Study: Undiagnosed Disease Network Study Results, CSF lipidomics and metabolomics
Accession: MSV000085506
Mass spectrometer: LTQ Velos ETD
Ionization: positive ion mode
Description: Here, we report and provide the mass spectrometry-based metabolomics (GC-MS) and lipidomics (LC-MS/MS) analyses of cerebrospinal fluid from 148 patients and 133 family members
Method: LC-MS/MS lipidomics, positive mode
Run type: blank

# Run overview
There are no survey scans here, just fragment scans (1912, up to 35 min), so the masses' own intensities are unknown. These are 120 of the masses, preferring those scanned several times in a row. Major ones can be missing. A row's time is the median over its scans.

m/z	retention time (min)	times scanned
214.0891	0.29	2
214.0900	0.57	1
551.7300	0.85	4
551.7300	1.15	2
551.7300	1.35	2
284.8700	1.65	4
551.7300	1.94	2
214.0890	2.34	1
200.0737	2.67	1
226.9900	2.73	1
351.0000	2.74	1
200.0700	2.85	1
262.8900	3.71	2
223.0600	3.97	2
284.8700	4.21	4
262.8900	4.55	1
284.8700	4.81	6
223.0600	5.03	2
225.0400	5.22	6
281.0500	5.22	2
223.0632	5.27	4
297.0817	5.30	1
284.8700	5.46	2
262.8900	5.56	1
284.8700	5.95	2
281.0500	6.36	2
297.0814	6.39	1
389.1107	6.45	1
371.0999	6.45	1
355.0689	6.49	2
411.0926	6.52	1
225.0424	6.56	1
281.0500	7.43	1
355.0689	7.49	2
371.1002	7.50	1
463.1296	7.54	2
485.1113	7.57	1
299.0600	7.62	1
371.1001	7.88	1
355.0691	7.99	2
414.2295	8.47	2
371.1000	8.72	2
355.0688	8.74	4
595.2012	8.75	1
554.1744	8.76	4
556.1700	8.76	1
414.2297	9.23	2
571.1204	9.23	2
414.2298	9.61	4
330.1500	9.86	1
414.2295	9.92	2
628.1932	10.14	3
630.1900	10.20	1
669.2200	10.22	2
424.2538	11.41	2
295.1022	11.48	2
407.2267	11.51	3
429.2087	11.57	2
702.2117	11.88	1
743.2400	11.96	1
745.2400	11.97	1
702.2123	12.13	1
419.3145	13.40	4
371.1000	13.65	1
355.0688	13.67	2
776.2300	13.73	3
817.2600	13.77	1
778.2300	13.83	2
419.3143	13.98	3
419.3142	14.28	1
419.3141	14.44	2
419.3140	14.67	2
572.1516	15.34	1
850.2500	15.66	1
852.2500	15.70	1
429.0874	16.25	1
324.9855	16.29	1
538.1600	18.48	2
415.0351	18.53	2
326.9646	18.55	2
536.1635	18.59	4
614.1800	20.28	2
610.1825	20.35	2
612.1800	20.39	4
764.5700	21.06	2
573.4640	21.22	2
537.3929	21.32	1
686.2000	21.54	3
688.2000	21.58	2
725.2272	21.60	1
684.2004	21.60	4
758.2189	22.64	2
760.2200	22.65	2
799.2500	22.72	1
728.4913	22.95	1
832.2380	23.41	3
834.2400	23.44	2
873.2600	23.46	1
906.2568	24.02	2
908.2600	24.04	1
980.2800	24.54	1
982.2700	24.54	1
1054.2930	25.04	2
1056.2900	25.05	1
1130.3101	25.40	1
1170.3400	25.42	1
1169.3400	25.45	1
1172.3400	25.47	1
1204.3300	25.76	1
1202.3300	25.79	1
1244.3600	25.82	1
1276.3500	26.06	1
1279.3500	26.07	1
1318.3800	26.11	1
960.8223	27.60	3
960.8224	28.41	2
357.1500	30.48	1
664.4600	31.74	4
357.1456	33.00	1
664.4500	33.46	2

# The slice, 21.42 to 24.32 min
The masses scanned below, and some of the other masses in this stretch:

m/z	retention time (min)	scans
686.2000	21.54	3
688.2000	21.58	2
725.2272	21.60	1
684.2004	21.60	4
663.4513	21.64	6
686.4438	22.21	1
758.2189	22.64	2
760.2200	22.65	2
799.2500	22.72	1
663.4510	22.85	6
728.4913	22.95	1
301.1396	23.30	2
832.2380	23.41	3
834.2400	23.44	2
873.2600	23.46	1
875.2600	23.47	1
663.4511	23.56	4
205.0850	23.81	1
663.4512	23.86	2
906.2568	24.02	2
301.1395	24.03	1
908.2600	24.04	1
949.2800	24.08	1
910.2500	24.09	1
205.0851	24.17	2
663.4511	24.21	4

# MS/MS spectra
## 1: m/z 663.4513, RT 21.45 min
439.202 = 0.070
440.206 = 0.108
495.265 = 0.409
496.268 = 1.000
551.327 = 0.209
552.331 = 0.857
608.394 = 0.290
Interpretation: [M+H]+ of C42H63O4P, probably Tris(2,4-di-tert-butylphenyl)phosphate, CC(C)(C)c1ccc(OP(=O)(Oc2ccc(C(C)(C)C)cc2C(C)(C)C)Oc2ccc(C(C)(C)C)cc2C(C)(C)C)c(C(C)(C)C)c1.

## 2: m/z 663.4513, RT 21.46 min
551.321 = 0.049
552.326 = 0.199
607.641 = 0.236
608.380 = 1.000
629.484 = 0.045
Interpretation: Composition C42H64O4P+; not identified further. A better scan would help confirm this. Some main peaks are unassigned, so the spectrum may be mixed.

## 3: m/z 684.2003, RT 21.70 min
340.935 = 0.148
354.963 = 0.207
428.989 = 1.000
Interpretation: Reads as siloxane background ion. A better scan would help confirm this. Confidence 0.93.

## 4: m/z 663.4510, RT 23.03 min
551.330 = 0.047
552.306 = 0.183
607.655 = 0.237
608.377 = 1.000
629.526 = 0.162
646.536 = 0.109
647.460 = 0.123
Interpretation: Composition C42H64O4P+; not identified further. A better scan would help confirm this. Some main peaks are unassigned, so the spectrum may be mixed.

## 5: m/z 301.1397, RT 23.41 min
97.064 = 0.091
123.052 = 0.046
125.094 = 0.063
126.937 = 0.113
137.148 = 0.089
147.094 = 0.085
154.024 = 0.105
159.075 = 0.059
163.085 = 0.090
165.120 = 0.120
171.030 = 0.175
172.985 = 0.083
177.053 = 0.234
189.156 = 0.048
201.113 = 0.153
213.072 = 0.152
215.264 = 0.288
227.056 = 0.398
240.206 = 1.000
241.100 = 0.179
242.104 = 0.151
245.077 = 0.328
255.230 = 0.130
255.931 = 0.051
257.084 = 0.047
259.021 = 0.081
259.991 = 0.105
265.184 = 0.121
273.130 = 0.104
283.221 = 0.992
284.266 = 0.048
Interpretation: Best ion formula, uncertain: C16H22NaO4+. A better scan would help confirm this.

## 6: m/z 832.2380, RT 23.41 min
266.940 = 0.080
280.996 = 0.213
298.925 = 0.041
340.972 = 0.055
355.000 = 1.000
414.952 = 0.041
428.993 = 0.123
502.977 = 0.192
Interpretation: Reads as siloxane background ion. A better scan would help confirm this. Confidence 0.93.

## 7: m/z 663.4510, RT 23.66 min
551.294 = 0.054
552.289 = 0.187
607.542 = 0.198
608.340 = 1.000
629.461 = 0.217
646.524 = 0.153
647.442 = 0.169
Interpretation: Composition C42H64O4P+; not identified further. A better scan would help confirm this. Some main peaks are unassigned, so the spectrum may be mixed.

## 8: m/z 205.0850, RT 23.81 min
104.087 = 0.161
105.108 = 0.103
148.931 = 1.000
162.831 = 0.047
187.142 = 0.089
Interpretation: Composition C12H13O3+; not identified further. A better scan would help confirm this. Some main peaks are unassigned, so the spectrum may be mixed.

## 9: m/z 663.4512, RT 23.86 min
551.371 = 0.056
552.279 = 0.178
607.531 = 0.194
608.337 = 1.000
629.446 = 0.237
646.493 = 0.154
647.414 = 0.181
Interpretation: Composition C42H64O4P+; not identified further. A better scan would help confirm this. Some main peaks are unassigned, so the spectrum may be mixed.

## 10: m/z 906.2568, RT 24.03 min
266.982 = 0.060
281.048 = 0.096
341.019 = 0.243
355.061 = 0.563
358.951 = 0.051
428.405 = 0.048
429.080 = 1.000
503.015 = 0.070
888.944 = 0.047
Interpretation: Reads as siloxane background ion. A better scan would help confirm this. Confidence 0.93.

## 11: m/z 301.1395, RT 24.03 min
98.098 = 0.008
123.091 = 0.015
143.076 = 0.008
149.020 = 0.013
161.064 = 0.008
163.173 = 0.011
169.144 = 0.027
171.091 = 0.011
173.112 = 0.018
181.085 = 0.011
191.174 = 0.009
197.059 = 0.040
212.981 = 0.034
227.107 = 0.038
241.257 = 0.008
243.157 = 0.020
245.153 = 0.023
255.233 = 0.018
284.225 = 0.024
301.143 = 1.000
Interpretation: Best ion formula, uncertain: C16H22NaO4+. A better scan would help confirm this.

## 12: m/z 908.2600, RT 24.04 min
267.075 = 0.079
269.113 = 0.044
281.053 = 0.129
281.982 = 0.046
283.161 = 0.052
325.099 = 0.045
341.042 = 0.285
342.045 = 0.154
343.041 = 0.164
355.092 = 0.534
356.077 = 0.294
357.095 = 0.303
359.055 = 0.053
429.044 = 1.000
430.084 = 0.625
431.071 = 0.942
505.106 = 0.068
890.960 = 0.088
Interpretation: Reads as siloxane background ion. A better scan would help confirm this. Confidence 0.93.

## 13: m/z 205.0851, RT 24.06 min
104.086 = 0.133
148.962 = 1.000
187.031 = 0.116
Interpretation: Best ion formula, uncertain: C12H13O3+. A better scan would help confirm this. Some main peaks are unassigned, so the spectrum may be mixed.

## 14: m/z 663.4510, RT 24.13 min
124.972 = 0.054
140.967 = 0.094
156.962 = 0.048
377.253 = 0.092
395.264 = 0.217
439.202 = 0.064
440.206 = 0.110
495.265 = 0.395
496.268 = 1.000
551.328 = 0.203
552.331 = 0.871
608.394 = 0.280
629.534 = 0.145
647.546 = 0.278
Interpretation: [M+H]+ of C42H63O4P; best candidate, uncertain: Tris(2,4-di-tert-butylphenyl)phosphate, CC(C)(C)c1ccc(OP(=O)(Oc2ccc(C(C)(C)C)cc2C(C)(C)C)Oc2ccc(C(C)(C)C)cc2C(C)(C)C)c(C(C)(C)C)c1.

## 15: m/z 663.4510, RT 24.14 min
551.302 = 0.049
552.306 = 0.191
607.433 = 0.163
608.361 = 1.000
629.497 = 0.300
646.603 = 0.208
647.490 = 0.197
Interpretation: Composition C42H64O4P+; not identified further. A better scan would help confirm this. Some main peaks are unassigned, so the spectrum may be mixed.

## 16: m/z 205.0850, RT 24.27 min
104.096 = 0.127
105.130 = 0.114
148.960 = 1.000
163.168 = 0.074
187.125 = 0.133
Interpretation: Best ion formula, uncertain: C12H13O3+. A better scan would help confirm this. Some main peaks are unassigned, so the spectrum may be mixed.

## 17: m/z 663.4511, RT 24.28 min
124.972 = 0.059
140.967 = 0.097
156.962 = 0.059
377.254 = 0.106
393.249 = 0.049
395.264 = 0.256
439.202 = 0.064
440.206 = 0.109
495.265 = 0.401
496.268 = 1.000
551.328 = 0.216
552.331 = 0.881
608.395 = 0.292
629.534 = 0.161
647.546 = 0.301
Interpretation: [M+H]+ of C42H63O4P; best candidate, uncertain: Tris(2,4-di-tert-butylphenyl)phosphate, CC(C)(C)c1ccc(OP(=O)(Oc2ccc(C(C)(C)C)cc2C(C)(C)C)Oc2ccc(C(C)(C)C)cc2C(C)(C)C)c(C(C)(C)C)c1. Some main peaks are unassigned, so the spectrum may be mixed.

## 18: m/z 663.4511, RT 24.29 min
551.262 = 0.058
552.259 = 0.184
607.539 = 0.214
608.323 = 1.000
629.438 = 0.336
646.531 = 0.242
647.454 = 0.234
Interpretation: Composition C42H64O4P+; not identified further. A better scan would help confirm this. Some main peaks are unassigned, so the spectrum may be mixed.

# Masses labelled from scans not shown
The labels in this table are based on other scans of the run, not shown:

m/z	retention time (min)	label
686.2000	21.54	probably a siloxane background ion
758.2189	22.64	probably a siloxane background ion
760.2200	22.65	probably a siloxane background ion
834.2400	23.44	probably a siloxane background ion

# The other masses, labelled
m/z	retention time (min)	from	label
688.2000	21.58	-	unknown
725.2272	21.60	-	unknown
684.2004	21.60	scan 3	probably a siloxane background ion
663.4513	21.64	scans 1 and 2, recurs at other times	likely Tris(2,4-di-tert-butylphenyl)phosphate, C42H63O4P [M+H]+, usually a lab contaminant (perhaps background, or a peak's tail)
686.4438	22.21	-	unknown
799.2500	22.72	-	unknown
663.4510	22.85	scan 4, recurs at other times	probably C42H64O4P+ (the spectrum may be mixed) (perhaps background, or a peak's tail)
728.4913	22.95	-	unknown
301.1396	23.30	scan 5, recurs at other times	tentatively C16H22NaO4+ (perhaps background, or a peak's tail)
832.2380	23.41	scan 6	probably a siloxane background ion
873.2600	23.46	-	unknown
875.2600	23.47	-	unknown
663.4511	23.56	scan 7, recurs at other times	probably C42H64O4P+ (the spectrum may be mixed) (perhaps background, or a peak's tail)
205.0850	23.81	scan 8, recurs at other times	probably C12H13O3+ (the spectrum may be mixed) (perhaps background, or a peak's tail)
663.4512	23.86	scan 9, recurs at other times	probably C42H64O4P+ (the spectrum may be mixed) (perhaps background, or a peak's tail)
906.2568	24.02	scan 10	probably a siloxane background ion
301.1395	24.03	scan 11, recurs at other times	tentatively C16H22NaO4+ (perhaps background, or a peak's tail)
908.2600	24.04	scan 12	probably a siloxane background ion
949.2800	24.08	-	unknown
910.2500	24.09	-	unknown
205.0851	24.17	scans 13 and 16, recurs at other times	tentatively C12H13O3+ (the spectrum may be mixed) (perhaps background, or a peak's tail)
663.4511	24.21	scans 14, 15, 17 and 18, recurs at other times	tentatively Tris(2,4-di-tert-butylphenyl)phosphate, C42H63O4P [M+H]+, usually a lab contaminant (perhaps background, or a peak's tail)